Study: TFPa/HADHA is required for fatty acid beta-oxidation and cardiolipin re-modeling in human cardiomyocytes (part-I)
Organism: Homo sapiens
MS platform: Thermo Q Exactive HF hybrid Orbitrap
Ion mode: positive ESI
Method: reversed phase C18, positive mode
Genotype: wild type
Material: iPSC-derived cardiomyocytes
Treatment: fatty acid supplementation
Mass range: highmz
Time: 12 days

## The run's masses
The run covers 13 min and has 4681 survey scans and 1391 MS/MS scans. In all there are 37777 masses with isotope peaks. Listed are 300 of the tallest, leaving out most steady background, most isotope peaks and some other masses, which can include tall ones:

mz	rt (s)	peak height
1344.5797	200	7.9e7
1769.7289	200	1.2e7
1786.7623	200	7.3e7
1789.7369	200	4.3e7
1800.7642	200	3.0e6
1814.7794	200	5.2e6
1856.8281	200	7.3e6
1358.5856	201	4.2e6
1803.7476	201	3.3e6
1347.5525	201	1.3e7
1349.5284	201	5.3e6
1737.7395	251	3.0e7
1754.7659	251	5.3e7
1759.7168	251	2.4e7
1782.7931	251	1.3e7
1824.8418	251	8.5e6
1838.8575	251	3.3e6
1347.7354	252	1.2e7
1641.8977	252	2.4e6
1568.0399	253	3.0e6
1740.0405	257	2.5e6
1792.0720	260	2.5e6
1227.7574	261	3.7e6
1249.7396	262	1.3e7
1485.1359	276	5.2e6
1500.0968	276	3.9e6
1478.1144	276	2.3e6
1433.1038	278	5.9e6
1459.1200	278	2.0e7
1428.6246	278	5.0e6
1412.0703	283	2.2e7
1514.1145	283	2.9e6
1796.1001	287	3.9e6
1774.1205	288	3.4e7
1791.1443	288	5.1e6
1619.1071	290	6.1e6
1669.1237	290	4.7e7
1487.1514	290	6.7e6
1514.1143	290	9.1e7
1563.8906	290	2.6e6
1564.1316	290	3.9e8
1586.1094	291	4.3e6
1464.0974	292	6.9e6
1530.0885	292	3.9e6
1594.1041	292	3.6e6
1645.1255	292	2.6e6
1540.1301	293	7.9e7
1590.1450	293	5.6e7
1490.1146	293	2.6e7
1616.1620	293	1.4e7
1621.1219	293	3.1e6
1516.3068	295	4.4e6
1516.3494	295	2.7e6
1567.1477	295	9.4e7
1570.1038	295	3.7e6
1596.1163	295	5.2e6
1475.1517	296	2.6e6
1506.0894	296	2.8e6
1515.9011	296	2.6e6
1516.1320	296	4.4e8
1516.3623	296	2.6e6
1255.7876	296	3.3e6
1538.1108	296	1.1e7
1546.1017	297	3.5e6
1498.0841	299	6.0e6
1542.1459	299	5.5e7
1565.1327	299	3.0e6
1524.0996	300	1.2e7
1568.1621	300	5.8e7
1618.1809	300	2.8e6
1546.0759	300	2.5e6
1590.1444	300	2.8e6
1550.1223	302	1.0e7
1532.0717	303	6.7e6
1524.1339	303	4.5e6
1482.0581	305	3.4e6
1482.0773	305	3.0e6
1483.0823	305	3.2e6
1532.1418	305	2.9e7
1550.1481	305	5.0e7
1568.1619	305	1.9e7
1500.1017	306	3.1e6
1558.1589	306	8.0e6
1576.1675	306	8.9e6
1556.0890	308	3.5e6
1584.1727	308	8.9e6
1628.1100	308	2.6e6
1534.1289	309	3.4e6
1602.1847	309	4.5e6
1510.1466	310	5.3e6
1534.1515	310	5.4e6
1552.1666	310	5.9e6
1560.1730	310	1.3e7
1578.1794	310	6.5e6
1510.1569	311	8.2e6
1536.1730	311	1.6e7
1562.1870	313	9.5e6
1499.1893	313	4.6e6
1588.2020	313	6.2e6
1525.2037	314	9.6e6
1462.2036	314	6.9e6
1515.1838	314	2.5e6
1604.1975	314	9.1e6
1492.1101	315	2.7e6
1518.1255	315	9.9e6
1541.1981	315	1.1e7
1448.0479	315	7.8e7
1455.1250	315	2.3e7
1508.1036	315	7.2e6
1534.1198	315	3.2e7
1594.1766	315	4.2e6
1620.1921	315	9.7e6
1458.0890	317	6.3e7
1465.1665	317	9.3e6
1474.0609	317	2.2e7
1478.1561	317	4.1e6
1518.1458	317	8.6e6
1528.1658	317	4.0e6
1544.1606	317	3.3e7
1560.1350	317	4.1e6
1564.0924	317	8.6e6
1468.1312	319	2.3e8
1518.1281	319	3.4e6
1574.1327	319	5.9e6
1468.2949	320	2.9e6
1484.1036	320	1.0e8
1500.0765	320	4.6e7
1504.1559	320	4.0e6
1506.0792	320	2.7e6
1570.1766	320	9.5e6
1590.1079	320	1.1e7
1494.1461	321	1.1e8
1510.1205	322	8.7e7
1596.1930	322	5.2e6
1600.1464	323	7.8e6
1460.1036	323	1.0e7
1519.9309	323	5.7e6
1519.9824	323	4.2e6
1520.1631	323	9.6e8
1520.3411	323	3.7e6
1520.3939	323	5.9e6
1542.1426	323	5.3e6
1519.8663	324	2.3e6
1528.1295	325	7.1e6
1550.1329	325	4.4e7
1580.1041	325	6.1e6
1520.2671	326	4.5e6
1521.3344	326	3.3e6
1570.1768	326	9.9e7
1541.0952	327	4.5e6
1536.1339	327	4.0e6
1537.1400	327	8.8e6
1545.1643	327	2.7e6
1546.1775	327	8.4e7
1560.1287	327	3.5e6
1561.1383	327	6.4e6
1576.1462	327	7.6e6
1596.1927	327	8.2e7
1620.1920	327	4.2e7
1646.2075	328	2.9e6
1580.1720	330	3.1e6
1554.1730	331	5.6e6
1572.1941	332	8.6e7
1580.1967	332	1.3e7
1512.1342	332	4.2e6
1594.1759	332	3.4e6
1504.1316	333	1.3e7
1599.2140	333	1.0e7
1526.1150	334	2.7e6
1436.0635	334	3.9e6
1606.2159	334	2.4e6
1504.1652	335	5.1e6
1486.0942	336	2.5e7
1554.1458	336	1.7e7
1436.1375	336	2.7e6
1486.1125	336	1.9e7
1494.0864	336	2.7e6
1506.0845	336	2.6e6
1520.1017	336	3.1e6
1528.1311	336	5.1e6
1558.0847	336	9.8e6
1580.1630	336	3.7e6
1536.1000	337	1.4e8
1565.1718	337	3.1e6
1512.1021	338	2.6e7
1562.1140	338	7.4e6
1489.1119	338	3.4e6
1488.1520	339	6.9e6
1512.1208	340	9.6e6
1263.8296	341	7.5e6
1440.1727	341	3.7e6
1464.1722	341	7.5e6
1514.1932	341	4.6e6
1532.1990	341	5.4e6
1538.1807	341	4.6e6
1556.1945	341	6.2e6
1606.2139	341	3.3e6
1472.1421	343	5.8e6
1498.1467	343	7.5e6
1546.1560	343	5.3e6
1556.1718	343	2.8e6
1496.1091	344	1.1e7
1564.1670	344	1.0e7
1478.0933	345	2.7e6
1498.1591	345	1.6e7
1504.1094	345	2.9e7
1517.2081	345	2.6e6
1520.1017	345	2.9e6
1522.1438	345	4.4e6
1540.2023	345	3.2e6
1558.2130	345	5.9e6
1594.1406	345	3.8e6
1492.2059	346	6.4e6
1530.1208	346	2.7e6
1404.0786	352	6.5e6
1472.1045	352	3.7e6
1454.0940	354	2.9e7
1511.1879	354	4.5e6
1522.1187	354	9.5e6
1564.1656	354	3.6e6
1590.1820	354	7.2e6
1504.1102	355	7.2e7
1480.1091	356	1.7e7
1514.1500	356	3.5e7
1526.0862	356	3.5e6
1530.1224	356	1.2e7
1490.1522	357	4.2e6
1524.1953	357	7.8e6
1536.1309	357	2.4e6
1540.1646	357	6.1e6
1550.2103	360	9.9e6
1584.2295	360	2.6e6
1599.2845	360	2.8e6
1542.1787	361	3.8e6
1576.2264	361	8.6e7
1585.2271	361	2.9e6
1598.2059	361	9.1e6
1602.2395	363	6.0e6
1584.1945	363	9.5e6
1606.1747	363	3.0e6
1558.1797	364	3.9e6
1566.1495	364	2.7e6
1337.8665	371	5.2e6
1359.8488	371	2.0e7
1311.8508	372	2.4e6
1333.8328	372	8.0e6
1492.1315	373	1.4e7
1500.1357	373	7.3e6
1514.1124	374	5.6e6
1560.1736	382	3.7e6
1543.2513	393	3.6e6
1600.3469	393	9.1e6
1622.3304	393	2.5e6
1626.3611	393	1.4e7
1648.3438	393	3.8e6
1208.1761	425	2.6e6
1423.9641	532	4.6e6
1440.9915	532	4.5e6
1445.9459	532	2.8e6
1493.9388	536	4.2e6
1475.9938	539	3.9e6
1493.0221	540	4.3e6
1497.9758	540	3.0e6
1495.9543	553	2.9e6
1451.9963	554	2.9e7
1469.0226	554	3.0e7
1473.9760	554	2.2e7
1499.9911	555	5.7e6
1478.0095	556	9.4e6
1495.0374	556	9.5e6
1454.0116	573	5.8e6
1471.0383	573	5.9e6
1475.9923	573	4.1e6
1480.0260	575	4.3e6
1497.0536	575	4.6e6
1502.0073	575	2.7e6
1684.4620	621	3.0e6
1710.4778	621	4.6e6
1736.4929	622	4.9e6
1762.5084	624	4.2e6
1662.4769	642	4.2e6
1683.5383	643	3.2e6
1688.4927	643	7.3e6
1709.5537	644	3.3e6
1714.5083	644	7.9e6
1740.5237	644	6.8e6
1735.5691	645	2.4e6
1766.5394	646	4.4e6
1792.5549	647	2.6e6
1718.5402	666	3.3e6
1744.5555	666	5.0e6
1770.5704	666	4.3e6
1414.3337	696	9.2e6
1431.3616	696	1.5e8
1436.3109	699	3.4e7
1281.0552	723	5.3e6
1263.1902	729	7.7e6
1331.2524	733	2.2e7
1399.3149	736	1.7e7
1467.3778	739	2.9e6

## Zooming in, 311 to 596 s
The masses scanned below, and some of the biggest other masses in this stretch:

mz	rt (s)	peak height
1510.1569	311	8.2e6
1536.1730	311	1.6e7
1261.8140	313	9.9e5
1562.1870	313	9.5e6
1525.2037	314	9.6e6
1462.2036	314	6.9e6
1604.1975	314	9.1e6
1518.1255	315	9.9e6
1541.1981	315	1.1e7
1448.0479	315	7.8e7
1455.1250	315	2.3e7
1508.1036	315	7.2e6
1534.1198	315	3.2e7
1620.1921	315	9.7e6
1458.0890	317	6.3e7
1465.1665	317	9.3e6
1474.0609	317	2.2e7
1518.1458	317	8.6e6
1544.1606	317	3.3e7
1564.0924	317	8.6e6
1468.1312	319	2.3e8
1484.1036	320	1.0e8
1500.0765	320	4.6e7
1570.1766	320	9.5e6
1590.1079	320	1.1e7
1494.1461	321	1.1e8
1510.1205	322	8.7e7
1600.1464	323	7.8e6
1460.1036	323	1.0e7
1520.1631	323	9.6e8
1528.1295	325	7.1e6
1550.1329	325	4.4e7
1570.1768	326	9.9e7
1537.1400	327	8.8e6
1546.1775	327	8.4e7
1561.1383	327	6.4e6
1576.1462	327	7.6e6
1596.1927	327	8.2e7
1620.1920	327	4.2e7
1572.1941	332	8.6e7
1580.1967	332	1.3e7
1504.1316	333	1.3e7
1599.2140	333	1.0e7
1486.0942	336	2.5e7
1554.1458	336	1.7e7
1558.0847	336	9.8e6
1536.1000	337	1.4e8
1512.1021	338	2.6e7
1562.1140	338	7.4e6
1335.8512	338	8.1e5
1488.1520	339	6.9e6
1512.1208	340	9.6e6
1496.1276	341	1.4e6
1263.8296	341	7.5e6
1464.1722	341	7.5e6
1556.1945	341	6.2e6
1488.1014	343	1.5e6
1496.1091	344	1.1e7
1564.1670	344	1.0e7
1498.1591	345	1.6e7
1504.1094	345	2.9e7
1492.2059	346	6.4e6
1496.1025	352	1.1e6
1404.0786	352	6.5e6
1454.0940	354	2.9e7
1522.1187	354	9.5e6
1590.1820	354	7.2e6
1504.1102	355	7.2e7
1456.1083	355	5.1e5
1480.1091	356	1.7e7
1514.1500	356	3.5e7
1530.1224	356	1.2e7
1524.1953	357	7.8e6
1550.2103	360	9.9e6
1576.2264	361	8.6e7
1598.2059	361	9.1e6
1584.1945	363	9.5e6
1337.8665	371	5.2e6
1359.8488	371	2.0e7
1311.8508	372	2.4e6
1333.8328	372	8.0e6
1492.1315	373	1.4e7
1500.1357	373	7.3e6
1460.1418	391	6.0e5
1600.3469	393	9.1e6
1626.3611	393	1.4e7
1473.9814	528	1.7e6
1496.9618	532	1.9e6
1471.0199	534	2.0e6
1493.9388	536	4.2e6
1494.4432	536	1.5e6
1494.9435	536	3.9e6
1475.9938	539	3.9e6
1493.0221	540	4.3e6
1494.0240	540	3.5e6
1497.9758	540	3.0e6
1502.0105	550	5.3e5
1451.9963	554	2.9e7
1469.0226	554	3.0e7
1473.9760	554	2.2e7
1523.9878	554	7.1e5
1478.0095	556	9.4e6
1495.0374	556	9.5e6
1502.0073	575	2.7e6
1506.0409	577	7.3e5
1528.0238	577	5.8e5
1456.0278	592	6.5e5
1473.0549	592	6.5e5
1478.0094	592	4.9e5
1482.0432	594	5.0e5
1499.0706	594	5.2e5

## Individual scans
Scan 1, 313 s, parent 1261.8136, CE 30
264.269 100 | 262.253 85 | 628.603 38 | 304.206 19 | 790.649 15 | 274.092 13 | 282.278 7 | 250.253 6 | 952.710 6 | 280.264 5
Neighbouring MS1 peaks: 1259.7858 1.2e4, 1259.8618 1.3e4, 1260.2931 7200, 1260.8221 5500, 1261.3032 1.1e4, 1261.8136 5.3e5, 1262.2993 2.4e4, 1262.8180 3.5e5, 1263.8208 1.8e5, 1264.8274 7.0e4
Tentatively CCCCCCCCCC=CC(O)C(COC1OC(CO)C(OC2OC(CO)C(O)C(OC3(C(=O)O)CC(O)C(NC(C)=O)C(C(O)C(O)CO)O3)C2O)C(O)C1O)NC(=O)CCCCCCCCCCCC=CCC=CCCCCCCCCCCC or a related isomer (C65H116N2O21, [M+H]+). Likely class: Sphingolipids.
Annotated peaks: 250.253 C17H32N+ | 262.253 C18H32N+ | 264.269 C18H34N+ | 274.092 C11H16NO7+ | 280.264 C18H34NO+ | 282.278 C18H36NO+ | 304.206 C22H26N+ | 952.710 C54H98NO12+

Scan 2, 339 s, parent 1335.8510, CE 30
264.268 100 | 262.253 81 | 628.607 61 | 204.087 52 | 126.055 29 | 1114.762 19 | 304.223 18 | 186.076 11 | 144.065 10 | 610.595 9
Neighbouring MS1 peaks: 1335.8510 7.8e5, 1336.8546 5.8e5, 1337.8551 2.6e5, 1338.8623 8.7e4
Likely formula C68H122N2O23 ([M+H]+, ion C68H123N2O23+). Likely class: Sphingolipids.
Annotated peaks: 126.055 C6H8NO2+ | 144.065 C6H10NO3+ | 186.076 C8H12NO4+ | 204.087 C8H14NO5+ | 262.253 C18H32N+ | 264.268 C18H34N+ | 1114.762 C60H108NO17+

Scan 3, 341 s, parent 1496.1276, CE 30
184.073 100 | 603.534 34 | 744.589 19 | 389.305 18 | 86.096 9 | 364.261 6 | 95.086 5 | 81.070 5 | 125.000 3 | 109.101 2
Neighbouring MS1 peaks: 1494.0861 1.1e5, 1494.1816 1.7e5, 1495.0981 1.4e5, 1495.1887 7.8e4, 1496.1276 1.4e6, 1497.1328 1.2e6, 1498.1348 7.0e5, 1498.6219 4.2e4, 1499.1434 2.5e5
By mass alone: 95.086 C7H11+, 86.096 C5H12N+. No confident formula. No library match.

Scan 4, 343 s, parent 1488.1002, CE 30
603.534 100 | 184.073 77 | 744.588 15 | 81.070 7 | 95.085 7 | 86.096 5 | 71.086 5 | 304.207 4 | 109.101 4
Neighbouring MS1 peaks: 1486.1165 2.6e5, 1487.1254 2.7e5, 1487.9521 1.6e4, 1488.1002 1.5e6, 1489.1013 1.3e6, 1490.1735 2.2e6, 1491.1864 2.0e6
By mass alone: 95.085 C7H11+, 86.096 C5H12N+, 81.070 C6H9+. No confident formula. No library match.

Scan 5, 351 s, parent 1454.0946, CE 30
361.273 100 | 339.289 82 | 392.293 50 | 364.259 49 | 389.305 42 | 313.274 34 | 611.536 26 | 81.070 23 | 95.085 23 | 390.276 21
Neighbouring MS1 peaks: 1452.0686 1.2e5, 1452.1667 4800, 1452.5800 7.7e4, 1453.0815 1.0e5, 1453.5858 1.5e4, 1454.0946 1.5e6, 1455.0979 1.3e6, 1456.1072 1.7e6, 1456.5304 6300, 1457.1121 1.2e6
By mass alone: 95.085 C7H11+, 81.070 C6H9+. No confident formula. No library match.

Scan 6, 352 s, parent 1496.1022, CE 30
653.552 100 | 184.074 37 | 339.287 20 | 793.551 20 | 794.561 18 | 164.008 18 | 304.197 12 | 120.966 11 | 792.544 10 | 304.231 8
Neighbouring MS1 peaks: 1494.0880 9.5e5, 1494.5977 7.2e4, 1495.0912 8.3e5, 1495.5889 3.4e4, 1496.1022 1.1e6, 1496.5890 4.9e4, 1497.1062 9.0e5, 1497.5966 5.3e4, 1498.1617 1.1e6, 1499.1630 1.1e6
No confident formula. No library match.

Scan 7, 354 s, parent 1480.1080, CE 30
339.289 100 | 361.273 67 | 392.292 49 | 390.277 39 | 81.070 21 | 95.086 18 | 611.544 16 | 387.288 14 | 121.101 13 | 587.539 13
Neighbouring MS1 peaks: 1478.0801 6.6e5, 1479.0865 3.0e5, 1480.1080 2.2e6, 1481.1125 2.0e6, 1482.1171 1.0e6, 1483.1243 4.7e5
By mass alone: 121.101 C9H13+, 95.086 C7H11+, 81.070 C6H9+. No confident formula. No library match.

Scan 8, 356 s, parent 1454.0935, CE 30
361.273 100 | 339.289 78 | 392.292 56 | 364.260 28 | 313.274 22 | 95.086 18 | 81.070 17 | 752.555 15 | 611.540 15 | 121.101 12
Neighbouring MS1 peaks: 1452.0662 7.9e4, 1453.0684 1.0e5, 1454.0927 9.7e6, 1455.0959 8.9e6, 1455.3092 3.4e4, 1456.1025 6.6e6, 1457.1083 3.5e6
By mass alone: 121.101 C9H13+, 95.086 C7H11+, 81.070 C6H9+. No confident formula. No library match.

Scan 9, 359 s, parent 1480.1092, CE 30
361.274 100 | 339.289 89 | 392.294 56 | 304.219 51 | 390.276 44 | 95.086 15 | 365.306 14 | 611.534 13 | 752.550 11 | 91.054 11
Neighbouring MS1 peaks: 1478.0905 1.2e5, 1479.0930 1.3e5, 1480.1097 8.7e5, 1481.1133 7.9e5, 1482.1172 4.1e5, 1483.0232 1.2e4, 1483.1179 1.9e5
By mass alone: 95.086 C7H11+, 91.054 C7H7+. No confident formula. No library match.

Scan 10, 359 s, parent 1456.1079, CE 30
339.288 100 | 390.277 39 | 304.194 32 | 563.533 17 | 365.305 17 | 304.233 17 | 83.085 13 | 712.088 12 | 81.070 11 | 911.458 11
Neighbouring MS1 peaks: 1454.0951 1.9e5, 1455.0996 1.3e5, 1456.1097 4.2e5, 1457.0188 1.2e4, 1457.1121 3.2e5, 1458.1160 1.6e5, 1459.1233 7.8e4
By mass alone: 83.085 C6H11+, 81.070 C6H9+. No confident formula. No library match.

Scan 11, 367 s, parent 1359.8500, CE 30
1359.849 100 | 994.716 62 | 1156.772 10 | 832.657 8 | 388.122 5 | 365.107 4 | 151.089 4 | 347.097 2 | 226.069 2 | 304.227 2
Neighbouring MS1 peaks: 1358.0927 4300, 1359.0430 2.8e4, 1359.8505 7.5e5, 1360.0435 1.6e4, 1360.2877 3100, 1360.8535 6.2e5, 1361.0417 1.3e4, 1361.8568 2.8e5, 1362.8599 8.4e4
Tentatively CCCCCCCCC=CCCCCCCCCCCCCCC(=O)NC(COC1OC(CO)C(OC2OC(CO)C(O)C(OC3OC(CO)C(O)C(OC4OC(CO)C(O)C(O)C4O)C3NC(C)=O)C2O)C(O)C1O)C(O)C=CCCCCCCCCCCCCC or a related isomer (C68H124N2O23, [M+Na]+). Likely class: Sphingolipids.

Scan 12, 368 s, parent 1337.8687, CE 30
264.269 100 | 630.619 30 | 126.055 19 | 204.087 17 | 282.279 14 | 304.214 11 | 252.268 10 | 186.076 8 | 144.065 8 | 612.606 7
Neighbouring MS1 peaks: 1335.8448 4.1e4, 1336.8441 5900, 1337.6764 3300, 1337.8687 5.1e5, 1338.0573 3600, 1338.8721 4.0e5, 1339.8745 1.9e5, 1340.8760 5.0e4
Comes out with scan 11, and the two masses fit one molecule, C68H124N2O23, as [M+Na]+ there and [M+H]+ here. The ion is then C68H125N2O23+.
Annotated peaks: 126.055 C6H8NO2+ | 144.065 C6H10NO3+ | 186.076 C8H12NO4+ | 204.087 C8H14NO5+ | 252.268 C17H34N+ | 264.269 C18H34N+ | 282.279 C18H36NO+ | 304.214 C18H28N2O2+•
Possible structures for C68H124N2O23 [M+H]+ (probability): Gb4Cer d18:1/24:1, CCCCCCCCC=CCCCCCCCCCCCCCC(=O)NC(COC1OC(CO)C(OC2OC(CO)C(OC3OC(CO)C(O)C(OC4OC(CO)C(O)C(O)C4NC(C)=O)C3O)C(O)C2O)C(O)C1O)C(O)C=CCCCCCCCCCCCCC, p=0.11 | GA1 d18:1/24:1, CCCCCCCCC=CCCCCCCCCCCCCCC(=O)NC(COC1OC(CO)C(OC2OC(CO)C(OC3OC(CO)C(O)C(OC4OC(CO)C(O)C(O)C4O)C3NC(C)=O)C(O)C2O)C(O)C1O)C(O)C=CCCCCCCCCCCCCC, p=0.03 | something else, p=0.86

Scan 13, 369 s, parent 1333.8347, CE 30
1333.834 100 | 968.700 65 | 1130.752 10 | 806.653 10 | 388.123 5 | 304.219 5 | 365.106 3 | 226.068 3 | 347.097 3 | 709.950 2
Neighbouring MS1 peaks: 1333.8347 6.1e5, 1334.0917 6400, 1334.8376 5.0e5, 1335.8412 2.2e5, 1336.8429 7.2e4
Tentatively CCCCCCCCCCCCCC=CC(O)C(COC1OC(CO)C(OC2OC(CO)C(O)C(OC3OC(CO)C(O)C(OC4OC(CO)C(O)C(O)C4O)C3NC(C)=O)C2O)C(O)C1O)NC(=O)CCCCCCCCCCCCCCCCCCCCC or a related isomer (C66H122N2O23, [M+Na]+). Likely class: Sphingolipids.
Annotated peaks: 388.123 C16H22NO10+ | 1130.752 C58H109NNaO18+ | 1333.834 C66H122N2NaO23+ (precursor)

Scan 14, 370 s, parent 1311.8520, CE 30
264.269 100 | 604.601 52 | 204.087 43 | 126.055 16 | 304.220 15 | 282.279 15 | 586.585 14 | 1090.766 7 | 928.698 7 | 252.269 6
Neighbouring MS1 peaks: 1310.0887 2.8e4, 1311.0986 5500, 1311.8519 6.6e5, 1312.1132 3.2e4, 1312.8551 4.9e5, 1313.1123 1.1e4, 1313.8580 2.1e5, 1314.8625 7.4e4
Appears at about the same time as scan 13, and the two masses fit one molecule, C66H122N2O23, as [M+Na]+ there and [M+H]+ here. Tentatively GA1 d18:1/22:0, CCCCCCCCCCCCCC=CC(O)C(COC1OC(CO)C(OC2OC(CO)C(OC3OC(CO)C(O)C(OC4OC(CO)C(O)C(O)C4O)C3NC(C)=O)C(O)C2O)C(O)C1O)NC(=O)CCCCCCCCCCCCCCCCCCCCC or a related isomer (C66H122N2O23, [M+H]+). Likely class: Sphingolipids.
Annotated peaks: 126.055 C6H8NO2+ | 204.087 C8H14NO5+ | 252.269 C17H34N+ | 264.269 C18H34N+ | 282.279 C18H36NO+ | 1090.766 C58H108NO17+

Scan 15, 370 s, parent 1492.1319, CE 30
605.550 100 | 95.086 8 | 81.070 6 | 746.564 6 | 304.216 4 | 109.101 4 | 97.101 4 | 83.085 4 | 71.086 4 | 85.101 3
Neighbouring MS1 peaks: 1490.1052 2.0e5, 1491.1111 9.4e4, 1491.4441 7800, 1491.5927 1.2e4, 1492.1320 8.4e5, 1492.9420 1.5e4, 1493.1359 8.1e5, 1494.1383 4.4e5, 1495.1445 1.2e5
By mass alone: 95.086 C7H11+, 81.070 C6H9+. No confident formula. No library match.

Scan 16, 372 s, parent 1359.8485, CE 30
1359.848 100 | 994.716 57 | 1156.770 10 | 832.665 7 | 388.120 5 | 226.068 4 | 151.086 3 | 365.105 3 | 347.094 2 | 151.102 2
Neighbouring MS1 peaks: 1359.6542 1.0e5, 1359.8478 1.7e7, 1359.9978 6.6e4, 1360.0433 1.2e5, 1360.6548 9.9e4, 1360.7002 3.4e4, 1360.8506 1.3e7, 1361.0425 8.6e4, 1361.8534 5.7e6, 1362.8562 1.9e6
Tentatively CCCCCCCCC=CCCCCCCCCCCCCCC(=O)NC(COC1OC(CO)C(OC2OC(CO)C(O)C(OC3OC(CO)C(O)C(OC4OC(CO)C(O)C(O)C4O)C3NC(C)=O)C2O)C(O)C1O)C(O)C=CCCCCCCCCCCCCC or a related isomer (C68H124N2O23, [M+Na]+). Likely class: Sphingolipids.
Annotated peaks: 151.086 C8H11N2O+ | 226.068 C8H13NNaO5+ | 388.120 C14H23NNaO10+ | 1156.770 C60H111NNaO18+ | 1359.848 C68H124N2NaO23+ (precursor)

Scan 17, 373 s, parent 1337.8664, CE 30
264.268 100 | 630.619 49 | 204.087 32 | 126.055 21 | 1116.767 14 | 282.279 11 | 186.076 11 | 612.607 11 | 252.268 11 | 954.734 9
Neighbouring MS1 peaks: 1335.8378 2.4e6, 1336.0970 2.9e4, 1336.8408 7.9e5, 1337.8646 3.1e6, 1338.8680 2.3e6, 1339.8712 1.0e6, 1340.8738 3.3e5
Elutes with scan 11, and the two masses fit one molecule, C68H124N2O23, as [M+Na]+ there and [M+H]+ here. The ion is then C68H125N2O23+.
Annotated peaks: 126.055 C6H8NO2+ | 186.076 C8H12NO4+ | 204.087 C8H14NO5+ | 252.268 C17H34N+ | 264.268 C18H34N+ | 282.279 C18H36NO+ | 1116.767 C59H108N2O17+•
Possible structures for C68H124N2O23 [M+H]+ (probability): Gb4Cer d18:1/24:1, CCCCCCCCC=CCCCCCCCCCCCCCC(=O)NC(COC1OC(CO)C(OC2OC(CO)C(OC3OC(CO)C(O)C(OC4OC(CO)C(O)C(O)C4NC(C)=O)C3O)C(O)C2O)C(O)C1O)C(O)C=CCCCCCCCCCCCCC, p=0.11 | GA1 d18:1/24:1, CCCCCCCCC=CCCCCCCCCCCCCCC(=O)NC(COC1OC(CO)C(OC2OC(CO)C(OC3OC(CO)C(O)C(OC4OC(CO)C(O)C(O)C4O)C3NC(C)=O)C(O)C2O)C(O)C1O)C(O)C=CCCCCCCCCCCCCC, p=0.03 | something else, p=0.86

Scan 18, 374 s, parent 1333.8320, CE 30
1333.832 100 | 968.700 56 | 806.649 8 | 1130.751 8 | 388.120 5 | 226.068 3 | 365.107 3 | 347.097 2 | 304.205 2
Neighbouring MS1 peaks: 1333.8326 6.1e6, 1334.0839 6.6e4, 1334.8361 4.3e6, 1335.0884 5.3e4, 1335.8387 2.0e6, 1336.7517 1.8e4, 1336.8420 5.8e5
Tentatively CCCCCCCCCCCCCC=CC(O)C(COC1OC(CO)C(OC2OC(CO)C(O)C(OC3OC(CO)C(O)C(OC4OC(CO)C(O)C(O)C4O)C3NC(C)=O)C2O)C(O)C1O)NC(=O)CCCCCCCCCCCCCCCCCCCCC or a related isomer (C66H122N2O23, [M+Na]+). Likely class: Sphingolipids.
Annotated peaks: 226.068 C8H13NNaO5+ | 388.120 C14H23NNaO10+ | 1130.751 C58H109NNaO18+ | 1333.832 C66H122N2NaO23+ (precursor)

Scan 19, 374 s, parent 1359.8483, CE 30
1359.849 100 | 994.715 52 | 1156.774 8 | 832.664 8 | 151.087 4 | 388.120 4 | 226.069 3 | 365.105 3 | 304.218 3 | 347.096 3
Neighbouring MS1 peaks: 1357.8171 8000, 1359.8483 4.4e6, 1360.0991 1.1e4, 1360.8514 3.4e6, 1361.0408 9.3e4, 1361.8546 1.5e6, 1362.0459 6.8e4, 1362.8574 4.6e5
Tentatively CCCCCCCCC=CCCCCCCCCCCCCCC(=O)NC(COC1OC(CO)C(OC2OC(CO)C(O)C(OC3OC(CO)C(O)C(OC4OC(CO)C(O)C(O)C4O)C3NC(C)=O)C2O)C(O)C1O)C(O)C=CCCCCCCCCCCCCC or a related isomer (C68H124N2O23, [M+Na]+). Likely class: Sphingolipids.
Annotated peaks: 151.087 C8H11N2O+ | 226.069 C8H13NNaO5+ | 1359.849 C68H124N2NaO23+ (precursor)

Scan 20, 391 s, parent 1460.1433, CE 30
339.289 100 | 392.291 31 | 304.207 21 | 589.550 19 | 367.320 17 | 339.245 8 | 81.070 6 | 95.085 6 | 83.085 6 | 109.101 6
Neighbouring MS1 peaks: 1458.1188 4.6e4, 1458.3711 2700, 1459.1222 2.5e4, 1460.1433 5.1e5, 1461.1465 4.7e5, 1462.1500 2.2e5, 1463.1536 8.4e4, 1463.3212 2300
By mass alone: 109.101 C8H13+, 95.085 C7H11+, 83.085 C6H11+, 81.070 C6H9+. No confident formula. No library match.

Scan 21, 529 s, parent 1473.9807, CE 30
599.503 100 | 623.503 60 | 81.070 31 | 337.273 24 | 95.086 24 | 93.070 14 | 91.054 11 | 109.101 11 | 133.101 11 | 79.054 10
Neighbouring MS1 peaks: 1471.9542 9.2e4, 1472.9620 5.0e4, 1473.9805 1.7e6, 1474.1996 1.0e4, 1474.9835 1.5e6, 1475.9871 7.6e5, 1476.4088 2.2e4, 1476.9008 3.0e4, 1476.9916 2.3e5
The ion is C83H143O17P2+. Much of the strong signal is not assigned to this ion.

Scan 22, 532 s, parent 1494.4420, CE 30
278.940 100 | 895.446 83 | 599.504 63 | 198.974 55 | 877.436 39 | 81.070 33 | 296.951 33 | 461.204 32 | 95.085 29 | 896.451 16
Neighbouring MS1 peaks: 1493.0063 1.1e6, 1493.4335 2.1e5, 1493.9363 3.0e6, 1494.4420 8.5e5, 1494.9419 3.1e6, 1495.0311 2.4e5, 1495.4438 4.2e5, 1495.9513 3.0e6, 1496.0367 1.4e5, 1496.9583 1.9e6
Reads as multiply charged ion. Another ion of the same compound would help confirm this. The spectrum may be mixed.

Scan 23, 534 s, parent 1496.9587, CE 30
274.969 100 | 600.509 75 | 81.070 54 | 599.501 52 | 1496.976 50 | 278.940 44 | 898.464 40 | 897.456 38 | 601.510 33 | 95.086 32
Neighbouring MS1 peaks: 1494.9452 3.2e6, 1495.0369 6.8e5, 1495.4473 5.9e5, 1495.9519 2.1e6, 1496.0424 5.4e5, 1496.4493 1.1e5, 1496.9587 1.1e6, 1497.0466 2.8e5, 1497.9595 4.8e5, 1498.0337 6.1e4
By mass alone: 95.086 C7H11+, 81.070 C6H9+. No confident formula. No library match.

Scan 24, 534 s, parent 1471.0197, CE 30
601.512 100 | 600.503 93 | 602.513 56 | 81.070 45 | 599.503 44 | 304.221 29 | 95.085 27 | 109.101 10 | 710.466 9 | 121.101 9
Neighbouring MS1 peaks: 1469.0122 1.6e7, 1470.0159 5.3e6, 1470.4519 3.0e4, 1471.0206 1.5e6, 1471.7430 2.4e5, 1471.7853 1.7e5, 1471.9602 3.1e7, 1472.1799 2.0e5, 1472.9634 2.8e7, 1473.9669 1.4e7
By mass alone: 121.101 C9H13+, 109.101 C8H13+, 95.085 C7H11+, 81.070 C6H9+. No confident formula. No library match.

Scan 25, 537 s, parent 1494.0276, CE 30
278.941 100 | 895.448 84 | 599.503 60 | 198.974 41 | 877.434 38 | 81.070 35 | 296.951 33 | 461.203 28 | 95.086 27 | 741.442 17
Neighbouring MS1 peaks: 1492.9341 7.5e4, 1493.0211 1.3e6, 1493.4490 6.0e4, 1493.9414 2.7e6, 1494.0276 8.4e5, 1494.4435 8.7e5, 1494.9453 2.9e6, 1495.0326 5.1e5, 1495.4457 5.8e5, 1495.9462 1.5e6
Tentative composition C83H148NO17P2+. Likely class: Glycerophospholipids. What was isolated is the M+1 isotope of that ion. The spectrum may be mixed.

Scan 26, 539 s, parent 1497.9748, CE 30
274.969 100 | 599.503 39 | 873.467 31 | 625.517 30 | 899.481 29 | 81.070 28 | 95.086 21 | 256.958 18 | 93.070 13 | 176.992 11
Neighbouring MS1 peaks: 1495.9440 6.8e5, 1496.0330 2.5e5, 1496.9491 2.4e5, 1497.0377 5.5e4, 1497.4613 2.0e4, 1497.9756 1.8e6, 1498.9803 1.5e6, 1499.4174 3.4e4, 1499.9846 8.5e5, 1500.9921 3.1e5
Likely formula C83H144O17P2 ([M+Na]+, ion C83H144NaO17P2+). Likely class: Glycerophospholipids.
Annotated peaks: 81.070 C6H9+ | 93.070 C7H9+ | 95.086 C7H11+ | 176.992 C3H7NaO5P+ | 256.958 C3H8NaO8P2+ | 274.969 C3H10NaO9P2+

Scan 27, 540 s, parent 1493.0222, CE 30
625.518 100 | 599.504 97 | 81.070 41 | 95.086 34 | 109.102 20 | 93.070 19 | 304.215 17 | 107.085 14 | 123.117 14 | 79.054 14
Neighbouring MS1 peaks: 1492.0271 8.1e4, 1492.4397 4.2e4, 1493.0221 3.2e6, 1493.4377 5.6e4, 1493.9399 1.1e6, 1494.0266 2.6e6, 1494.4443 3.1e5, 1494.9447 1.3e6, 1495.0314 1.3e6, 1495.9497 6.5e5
Elutes with scan 26, and together they fit one molecule, C83H144O17P2, as [M+Na]+ there and [M+NH4]+ here. The ion is then C83H148NO17P2+.

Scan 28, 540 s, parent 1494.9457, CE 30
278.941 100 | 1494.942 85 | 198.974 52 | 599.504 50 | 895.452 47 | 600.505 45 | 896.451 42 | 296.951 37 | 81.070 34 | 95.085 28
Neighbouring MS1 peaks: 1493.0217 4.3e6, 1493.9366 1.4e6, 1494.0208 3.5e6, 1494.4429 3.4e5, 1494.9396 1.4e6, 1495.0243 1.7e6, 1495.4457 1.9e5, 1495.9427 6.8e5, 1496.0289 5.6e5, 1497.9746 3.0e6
By mass alone: 95.085 C7H11+, 81.070 C6H9+. No confident formula. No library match. The spectrum may be mixed.

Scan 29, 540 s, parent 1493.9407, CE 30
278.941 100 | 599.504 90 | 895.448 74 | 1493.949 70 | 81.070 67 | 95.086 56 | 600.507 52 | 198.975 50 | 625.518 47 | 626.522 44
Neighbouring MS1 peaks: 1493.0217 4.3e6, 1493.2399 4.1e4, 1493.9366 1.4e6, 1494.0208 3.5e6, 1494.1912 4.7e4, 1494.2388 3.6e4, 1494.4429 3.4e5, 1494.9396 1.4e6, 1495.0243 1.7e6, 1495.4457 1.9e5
By mass alone: 95.086 C7H11+, 81.070 C6H9+. No confident formula. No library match. The spectrum may be mixed.

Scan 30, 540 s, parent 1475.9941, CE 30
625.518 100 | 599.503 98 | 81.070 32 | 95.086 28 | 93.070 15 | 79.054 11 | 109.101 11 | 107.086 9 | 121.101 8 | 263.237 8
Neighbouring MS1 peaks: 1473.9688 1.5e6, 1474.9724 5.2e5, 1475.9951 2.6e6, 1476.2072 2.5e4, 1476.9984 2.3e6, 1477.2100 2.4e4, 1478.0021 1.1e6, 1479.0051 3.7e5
Comes out with scan 26, and together they fit one molecule, C83H144O17P2, as [M+Na]+ there and [M+H]+ here. So this ion is probably C83H145O17P2+.

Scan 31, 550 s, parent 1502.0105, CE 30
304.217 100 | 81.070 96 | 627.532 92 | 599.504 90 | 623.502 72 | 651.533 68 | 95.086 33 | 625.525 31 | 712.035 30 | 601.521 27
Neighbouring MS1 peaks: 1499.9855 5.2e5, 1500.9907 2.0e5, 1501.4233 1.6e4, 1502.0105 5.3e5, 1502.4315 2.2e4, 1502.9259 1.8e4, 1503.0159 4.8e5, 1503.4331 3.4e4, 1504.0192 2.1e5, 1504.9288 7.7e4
Tentative composition C85H147O17P2+. Much of the strong signal is not assigned to this ion.

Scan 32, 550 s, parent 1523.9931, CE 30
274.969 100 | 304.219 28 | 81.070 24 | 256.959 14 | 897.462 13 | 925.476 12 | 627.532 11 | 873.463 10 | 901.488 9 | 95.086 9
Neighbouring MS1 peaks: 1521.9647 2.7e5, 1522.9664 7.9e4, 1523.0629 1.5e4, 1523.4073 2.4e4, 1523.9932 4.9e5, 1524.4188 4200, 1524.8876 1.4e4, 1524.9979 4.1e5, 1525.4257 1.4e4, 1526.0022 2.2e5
Likely the lipid CL 76:10 (C85H146O17P2, [M+Na]+). Another ion of the same compound would help confirm this.
Annotated peaks: 81.070 C6H9+ | 95.086 C7H11+ | 256.959 C3H8NaO8P2+ | 274.969 C3H10NaO9P2+ | 304.219 C23H28+•

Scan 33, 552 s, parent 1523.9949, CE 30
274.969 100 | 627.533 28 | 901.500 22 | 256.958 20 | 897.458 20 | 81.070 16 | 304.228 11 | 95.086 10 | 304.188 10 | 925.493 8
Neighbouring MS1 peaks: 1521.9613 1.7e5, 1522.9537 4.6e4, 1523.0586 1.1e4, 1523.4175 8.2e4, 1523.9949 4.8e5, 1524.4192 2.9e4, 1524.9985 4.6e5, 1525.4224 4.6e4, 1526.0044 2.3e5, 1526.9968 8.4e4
Likely the lipid CL 76:10 (C85H146O17P2, [M+Na]+). Another ion of the same compound would help confirm this.
Annotated peaks: 81.070 C6H9+ | 95.086 C7H11+ | 256.958 C3H8NaO8P2+ | 274.969 C3H10NaO9P2+

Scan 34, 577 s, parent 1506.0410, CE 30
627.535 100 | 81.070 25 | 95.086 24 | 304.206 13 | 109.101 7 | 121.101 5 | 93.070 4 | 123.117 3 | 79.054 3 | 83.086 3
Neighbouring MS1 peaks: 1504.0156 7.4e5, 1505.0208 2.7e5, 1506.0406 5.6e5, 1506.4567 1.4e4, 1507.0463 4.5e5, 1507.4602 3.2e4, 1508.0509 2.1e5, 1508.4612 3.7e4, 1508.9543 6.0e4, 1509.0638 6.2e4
Tentative composition C85H151O17P2+. Much of the strong signal is not assigned to this ion.

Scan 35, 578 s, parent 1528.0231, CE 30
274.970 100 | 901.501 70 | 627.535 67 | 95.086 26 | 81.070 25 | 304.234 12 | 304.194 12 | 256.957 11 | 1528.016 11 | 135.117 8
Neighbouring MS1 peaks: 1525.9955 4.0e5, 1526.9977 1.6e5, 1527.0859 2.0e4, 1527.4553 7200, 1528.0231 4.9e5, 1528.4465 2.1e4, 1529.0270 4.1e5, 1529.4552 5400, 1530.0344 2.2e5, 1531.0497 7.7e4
Likely the lipid CL 76:8 (C85H150O17P2, [M+Na]+).
Annotated peaks: 81.070 C6H9+ | 95.086 C7H11+ | 135.117 C10H15+ | 256.957 C3H8NaO8P2+ | 274.970 C3H10NaO9P2+ | 1528.016 C85H150NaO17P2+ (precursor)

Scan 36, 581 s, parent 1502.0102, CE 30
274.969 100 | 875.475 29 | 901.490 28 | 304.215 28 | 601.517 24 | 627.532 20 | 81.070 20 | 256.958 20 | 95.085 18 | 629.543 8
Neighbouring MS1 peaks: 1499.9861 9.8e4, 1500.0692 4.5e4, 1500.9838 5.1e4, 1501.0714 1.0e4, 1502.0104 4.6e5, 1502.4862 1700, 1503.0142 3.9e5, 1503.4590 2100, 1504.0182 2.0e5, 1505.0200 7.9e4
A weak lead: CL 74:7, C83H148O17P2, [M+Na]+. Another ion of the same compound would help confirm this.
Annotated peaks: 81.070 C6H9+ | 95.085 C7H11+ | 256.958 C3H8NaO8P2+ | 274.969 C3H10NaO9P2+

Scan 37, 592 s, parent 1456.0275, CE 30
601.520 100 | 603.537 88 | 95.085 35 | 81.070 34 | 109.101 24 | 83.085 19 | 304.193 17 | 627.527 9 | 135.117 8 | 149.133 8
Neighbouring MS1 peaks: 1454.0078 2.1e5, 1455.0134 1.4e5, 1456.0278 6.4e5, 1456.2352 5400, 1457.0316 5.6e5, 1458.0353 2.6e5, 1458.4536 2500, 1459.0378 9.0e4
The ion is C81H149O17P2+. Much of the strong signal is not assigned to this ion.

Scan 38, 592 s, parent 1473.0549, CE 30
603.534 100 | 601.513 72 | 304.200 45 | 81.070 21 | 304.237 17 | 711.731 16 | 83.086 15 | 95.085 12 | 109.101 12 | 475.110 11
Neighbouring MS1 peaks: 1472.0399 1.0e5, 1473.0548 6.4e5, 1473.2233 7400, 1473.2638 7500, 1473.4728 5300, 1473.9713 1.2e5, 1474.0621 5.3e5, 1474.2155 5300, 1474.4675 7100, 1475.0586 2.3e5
Comes out with scan 37, and the two masses fit one molecule, C81H148O17P2, as [M+H]+ there and [M+NH4]+ here. That would make the ion C81H152NO17P2+.

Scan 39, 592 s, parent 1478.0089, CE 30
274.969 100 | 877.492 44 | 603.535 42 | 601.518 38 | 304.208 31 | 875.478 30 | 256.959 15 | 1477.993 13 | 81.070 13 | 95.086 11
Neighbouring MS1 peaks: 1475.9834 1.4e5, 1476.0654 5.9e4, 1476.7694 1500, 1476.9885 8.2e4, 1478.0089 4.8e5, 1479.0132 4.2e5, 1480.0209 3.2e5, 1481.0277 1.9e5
Elutes with scan 37, and together they fit one molecule, C81H148O17P2, as [M+H]+ there and [M+Na]+ here. That would make the ion C81H148NaO17P2+.
Annotated peaks: 81.070 C6H9+ | 95.086 C7H11+ | 256.959 C3H8NaO8P2+ | 274.969 C3H10NaO9P2+ | 1477.993 C81H148NaO17P2+ (precursor)

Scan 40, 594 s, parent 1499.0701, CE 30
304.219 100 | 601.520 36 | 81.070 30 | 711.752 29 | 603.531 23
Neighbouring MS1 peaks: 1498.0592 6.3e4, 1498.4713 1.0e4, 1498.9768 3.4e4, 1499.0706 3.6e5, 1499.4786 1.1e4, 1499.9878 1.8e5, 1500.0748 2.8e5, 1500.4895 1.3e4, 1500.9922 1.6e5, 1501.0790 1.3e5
Tentative composition C83H154NO17P2+. Likely class: Glycerophospholipids.
Annotated peaks: 81.070 C6H9+

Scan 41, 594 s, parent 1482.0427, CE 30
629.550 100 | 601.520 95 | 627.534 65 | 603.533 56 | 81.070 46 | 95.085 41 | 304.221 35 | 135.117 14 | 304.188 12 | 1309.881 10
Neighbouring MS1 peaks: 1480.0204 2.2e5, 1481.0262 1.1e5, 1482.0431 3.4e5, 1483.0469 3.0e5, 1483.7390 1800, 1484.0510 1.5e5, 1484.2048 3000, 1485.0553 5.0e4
Tentative composition C83H151O17P2+. Much of the strong signal is not assigned to this ion.

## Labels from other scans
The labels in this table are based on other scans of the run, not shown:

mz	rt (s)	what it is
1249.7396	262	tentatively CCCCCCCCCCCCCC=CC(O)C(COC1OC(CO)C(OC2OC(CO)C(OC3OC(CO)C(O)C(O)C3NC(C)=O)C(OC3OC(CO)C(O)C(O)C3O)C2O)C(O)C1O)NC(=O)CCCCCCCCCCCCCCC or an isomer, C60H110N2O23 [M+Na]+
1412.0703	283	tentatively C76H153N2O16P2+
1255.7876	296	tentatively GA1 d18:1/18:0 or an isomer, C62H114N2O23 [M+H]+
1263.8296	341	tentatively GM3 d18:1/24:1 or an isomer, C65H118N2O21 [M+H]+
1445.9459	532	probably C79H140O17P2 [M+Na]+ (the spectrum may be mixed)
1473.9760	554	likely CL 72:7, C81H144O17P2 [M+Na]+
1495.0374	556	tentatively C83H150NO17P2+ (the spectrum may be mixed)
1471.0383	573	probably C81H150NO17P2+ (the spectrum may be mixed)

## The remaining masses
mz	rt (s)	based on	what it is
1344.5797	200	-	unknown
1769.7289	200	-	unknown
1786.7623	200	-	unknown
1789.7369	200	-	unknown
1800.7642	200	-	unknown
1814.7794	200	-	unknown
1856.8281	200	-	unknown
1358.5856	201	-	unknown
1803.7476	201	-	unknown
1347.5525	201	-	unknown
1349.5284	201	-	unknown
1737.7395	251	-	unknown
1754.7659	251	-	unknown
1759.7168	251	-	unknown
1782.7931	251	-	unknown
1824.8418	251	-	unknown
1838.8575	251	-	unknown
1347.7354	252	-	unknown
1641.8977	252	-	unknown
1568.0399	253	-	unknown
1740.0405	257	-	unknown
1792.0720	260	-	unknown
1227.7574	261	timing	probably [M+H]+ of the molecule that gives 1249.7396 (C60H110N2O23)
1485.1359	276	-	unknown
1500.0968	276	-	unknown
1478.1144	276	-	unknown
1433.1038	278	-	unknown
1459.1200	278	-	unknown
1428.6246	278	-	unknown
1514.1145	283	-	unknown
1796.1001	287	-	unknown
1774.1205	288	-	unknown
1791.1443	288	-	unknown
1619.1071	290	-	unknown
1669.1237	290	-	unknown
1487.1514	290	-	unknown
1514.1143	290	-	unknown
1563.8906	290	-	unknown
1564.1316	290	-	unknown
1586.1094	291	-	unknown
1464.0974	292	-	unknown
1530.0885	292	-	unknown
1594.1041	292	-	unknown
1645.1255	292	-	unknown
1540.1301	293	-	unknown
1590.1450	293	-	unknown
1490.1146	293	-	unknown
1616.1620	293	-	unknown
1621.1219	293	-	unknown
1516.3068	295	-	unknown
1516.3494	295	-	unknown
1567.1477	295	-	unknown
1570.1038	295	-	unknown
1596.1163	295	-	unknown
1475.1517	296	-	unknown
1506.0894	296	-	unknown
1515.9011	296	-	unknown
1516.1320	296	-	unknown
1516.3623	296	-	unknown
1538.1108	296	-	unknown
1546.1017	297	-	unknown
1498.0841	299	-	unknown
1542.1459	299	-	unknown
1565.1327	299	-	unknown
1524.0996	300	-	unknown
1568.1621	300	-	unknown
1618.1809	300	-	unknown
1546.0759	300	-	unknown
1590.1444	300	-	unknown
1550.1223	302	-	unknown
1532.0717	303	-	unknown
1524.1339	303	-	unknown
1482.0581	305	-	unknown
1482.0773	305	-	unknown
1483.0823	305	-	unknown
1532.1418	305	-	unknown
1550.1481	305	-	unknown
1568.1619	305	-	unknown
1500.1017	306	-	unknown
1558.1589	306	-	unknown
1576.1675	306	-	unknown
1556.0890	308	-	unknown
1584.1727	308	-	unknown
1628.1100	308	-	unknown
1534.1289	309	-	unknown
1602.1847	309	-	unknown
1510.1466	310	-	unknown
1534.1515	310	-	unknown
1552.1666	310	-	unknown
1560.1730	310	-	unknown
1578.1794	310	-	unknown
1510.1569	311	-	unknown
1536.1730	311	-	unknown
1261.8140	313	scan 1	tentatively CCCCCCCCCC=CC(O)C(COC1OC(CO)C(OC2OC(CO)C(O)C(OC3(C(=O)O)CC(O)C(NC(C)=O)C(C(O)C(O)CO)O3)C2O)C(O)C1O)NC(=O)CCCCCCCCCCCC=CCC=CCCCCCCCCCCC or an isomer, C65H116N2O21 [M+H]+
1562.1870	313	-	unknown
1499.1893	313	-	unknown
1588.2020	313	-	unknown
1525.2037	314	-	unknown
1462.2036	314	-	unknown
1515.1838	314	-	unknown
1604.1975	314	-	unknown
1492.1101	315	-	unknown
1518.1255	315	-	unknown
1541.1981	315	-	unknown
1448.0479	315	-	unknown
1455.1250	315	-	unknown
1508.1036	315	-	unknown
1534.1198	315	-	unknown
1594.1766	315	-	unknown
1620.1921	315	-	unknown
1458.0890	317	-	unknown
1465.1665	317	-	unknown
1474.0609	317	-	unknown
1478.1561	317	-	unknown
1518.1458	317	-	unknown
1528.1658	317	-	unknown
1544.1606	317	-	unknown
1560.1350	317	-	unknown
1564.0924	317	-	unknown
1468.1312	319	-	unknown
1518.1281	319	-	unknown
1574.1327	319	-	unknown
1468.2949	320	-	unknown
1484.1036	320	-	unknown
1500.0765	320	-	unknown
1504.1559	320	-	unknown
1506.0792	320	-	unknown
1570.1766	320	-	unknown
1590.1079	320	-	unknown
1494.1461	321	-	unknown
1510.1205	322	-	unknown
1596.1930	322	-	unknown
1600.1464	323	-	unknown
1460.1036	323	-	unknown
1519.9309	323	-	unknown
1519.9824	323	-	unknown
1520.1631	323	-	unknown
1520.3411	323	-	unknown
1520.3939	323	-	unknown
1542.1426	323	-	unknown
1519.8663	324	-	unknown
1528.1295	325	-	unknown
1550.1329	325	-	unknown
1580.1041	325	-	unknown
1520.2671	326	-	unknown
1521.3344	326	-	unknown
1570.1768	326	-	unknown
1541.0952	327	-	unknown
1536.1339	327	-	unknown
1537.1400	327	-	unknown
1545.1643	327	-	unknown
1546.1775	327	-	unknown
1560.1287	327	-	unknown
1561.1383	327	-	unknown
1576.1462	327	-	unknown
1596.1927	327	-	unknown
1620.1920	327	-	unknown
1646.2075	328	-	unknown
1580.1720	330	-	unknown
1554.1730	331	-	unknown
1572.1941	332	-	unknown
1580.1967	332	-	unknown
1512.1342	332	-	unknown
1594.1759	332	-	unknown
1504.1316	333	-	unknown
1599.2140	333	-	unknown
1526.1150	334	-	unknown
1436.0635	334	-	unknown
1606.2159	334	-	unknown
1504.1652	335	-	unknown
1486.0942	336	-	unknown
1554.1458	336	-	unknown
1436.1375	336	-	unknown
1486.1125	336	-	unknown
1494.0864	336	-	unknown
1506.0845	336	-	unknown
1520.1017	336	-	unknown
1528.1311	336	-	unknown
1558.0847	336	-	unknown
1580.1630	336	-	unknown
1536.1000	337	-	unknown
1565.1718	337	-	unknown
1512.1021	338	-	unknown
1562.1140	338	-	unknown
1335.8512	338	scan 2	probably C68H122N2O23 [M+H]+
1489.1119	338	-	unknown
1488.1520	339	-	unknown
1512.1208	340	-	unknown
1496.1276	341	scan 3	unknown
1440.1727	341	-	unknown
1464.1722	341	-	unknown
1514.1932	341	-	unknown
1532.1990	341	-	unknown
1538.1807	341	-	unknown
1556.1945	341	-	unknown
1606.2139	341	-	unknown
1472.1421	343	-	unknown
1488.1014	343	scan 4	unknown
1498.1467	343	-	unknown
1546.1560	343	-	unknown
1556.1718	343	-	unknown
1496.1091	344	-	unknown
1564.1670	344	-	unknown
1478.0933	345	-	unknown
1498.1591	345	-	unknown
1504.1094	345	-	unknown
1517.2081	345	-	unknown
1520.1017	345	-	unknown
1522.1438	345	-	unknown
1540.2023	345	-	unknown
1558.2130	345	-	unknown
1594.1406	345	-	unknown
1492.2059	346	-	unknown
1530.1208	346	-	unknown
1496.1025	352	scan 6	unknown
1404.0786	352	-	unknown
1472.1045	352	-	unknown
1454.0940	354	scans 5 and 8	unknown
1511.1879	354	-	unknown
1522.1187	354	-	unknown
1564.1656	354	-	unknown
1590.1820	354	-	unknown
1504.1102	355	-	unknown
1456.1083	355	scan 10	unknown
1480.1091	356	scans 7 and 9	unknown
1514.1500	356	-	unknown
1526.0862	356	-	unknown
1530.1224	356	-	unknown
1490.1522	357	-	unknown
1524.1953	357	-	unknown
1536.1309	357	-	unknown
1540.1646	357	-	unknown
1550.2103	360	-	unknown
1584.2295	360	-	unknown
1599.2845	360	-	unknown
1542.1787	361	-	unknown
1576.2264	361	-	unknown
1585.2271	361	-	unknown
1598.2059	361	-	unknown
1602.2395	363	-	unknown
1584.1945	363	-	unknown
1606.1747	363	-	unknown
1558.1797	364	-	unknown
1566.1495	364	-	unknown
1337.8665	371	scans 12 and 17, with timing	probably [M+H]+ of the molecule that gives 1359.8488 (C68H124N2O23)
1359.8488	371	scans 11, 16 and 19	tentatively CCCCCCCCC=CCCCCCCCCCCCCCC(=O)NC(COC1OC(CO)C(OC2OC(CO)C(O)C(OC3OC(CO)C(O)C(OC4OC(CO)C(O)C(O)C4O)C3NC(C)=O)C2O)C(O)C1O)C(O)C=CCCCCCCCCCCCCC or an isomer, C68H124N2O23 [M+Na]+
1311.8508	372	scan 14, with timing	probably [M+H]+ of the molecule that gives 1333.8328 (C66H122N2O23)
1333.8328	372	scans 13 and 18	tentatively CCCCCCCCCCCCCC=CC(O)C(COC1OC(CO)C(OC2OC(CO)C(O)C(OC3OC(CO)C(O)C(OC4OC(CO)C(O)C(O)C4O)C3NC(C)=O)C2O)C(O)C1O)NC(=O)CCCCCCCCCCCCCCCCCCCCC or an isomer, C66H122N2O23 [M+Na]+
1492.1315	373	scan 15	unknown
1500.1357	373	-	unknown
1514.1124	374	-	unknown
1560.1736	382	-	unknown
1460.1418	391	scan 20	unknown
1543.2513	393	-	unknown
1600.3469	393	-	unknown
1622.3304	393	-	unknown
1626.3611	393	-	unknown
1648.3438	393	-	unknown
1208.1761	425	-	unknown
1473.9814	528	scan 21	probably C83H143O17P2+ (the spectrum may be mixed)
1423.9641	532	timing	probably [M+H]+ of the molecule that gives 1445.9459 (C79H140O17P2)
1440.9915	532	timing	probably [M+NH4]+ of the molecule that gives 1445.9459 (C79H140O17P2)
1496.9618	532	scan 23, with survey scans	probably an isotope peak of 1495.9529
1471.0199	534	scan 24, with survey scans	probably an isotope peak of 1467.0066
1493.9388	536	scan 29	unknown
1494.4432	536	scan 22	probably a multiply charged ion
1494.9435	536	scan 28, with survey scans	probably an isotope peak of 1493.9388
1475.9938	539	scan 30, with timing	probably [M+H]+ of the molecule that gives 1497.9758 (C83H144O17P2)
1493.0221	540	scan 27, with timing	probably [M+NH4]+ of the molecule that gives 1497.9758 (C83H144O17P2)
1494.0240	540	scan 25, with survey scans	probably an isotope peak of 1493.0221
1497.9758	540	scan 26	probably C83H144O17P2 [M+Na]+
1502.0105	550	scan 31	tentatively C85H147O17P2+ (the spectrum may be mixed)
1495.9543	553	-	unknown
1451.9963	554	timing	probably [M+H]+ of the molecule that gives 1473.9760 (likely CL 72:7)
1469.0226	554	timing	probably [M+NH4]+ of the molecule that gives 1473.9760 (likely CL 72:7)
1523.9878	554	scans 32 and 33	likely CL 76:10, C85H146O17P2 [M+Na]+
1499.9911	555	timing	probably [M+Na]+ of the molecule that gives 1495.0374 (tentatively C83H146O17P2)
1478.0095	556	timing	probably [M+H]+ of the molecule that gives 1495.0374 (tentatively C83H146O17P2)
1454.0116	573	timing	probably [M+H]+ of the molecule that gives 1471.0383 (C81H146O17P2)
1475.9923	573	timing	probably [M+Na]+ of the molecule that gives 1471.0383 (C81H146O17P2)
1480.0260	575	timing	probably [M+H]+ of the molecule that gives 1502.0073 (tentatively CL 74:7)
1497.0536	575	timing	probably [M+NH4]+ of the molecule that gives 1502.0073 (tentatively CL 74:7)
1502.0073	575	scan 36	tentatively CL 74:7, C83H148O17P2 [M+Na]+
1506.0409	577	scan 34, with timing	probably [M+H]+ of the molecule that gives 1528.0238 (likely CL 76:8)
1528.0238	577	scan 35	likely CL 76:8, C85H150O17P2 [M+Na]+
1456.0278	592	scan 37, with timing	probably [M+H]+ of the molecule that gives 1473.0549 (C81H148O17P2)
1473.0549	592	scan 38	probably C81H152NO17P2+ (the spectrum may be mixed), which with 1456.0278 and 1478.0094 fits [M+NH4]+ of C81H148O17P2
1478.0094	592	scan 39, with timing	probably [M+Na]+ of the molecule that gives 1473.0549 (C81H148O17P2)
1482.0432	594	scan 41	tentatively C83H151O17P2+ (the spectrum may be mixed)
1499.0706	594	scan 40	tentatively C83H154NO17P2+
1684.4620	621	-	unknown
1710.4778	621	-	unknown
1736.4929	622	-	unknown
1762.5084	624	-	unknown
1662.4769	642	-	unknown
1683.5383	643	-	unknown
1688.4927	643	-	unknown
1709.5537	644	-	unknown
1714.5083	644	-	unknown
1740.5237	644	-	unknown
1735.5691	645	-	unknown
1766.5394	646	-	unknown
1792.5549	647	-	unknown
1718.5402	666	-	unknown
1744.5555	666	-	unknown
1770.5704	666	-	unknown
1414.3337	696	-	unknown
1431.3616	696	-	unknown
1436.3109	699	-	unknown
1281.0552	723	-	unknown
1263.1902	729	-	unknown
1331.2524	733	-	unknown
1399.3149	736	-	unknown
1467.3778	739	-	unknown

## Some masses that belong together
- At 262 s, 2 masses probably come from one molecule, tentatively CCCCCCCCCCCCCC=CC(O)C(COC1OC(CO)C(OC2OC(CO)C(OC3OC(CO)C(O)C(O)C3NC(C)=O)C(OC3OC(CO)C(O)C(O)C3O)C2O)C(O)C1O)NC(=O)CCCCCCCCCCCCCCC or an isomer (C60H110N2O23): 1249.7396 [M+Na]+ and 1227.7574 [M+H]+.
- At 371 s, 2 masses probably come from one molecule, tentatively CCCCCCCCC=CCCCCCCCCCCCCCC(=O)NC(COC1OC(CO)C(OC2OC(CO)C(O)C(OC3OC(CO)C(O)C(OC4OC(CO)C(O)C(O)C4O)C3NC(C)=O)C2O)C(O)C1O)C(O)C=CCCCCCCCCCCCCC or an isomer (C68H124N2O23): 1359.8488 [M+Na]+ and 1337.8665 [M+H]+.
- At 372 s, 2 masses probably come from one molecule, tentatively CCCCCCCCCCCCCC=CC(O)C(COC1OC(CO)C(OC2OC(CO)C(O)C(OC3OC(CO)C(O)C(OC4OC(CO)C(O)C(O)C4O)C3NC(C)=O)C2O)C(O)C1O)NC(=O)CCCCCCCCCCCCCCCCCCCCC or an isomer (C66H122N2O23): 1333.8328 [M+Na]+ and 1311.8508 [M+H]+.
- At 532 s, 3 masses probably come from one molecule, C79H140O17P2: 1445.9459 [M+Na]+, 1423.9641 [M+H]+ and 1440.9915 [M+NH4]+.
- At 540 s, 3 masses probably come from one molecule, C83H144O17P2: 1497.9758 [M+Na]+, 1475.9938 [M+H]+ and 1493.0221 [M+NH4]+.
- At 554 s, 3 masses probably come from one molecule, likely CL 72:7 (C81H144O17P2): 1473.9760 [M+Na]+, 1451.9963 [M+H]+ and 1469.0226 [M+NH4]+.
- At 556 s, 3 masses probably come from one molecule, C83H146O17P2: 1495.0374 [M+NH4]+, 1478.0095 [M+H]+ and 1499.9911 [M+Na]+.
- At 573 s, 3 masses probably come from one molecule, C81H146O17P2: 1471.0383 [M+NH4]+, 1454.0116 [M+H]+ and 1475.9923 [M+Na]+.
- At 575 s, 3 masses probably come from one molecule, tentatively CL 74:7 (C83H148O17P2): 1502.0073 [M+Na]+, 1480.0260 [M+H]+ and 1497.0536 [M+NH4]+.
- At 577 s, 2 masses probably come from one molecule, likely CL 76:8 (C85H150O17P2): 1528.0238 [M+Na]+ and 1506.0409 [M+H]+.
- At 592 s, 3 masses probably come from one molecule, C81H148O17P2: 1473.0549 [M+NH4]+, 1456.0278 [M+H]+ and 1478.0094 [M+Na]+.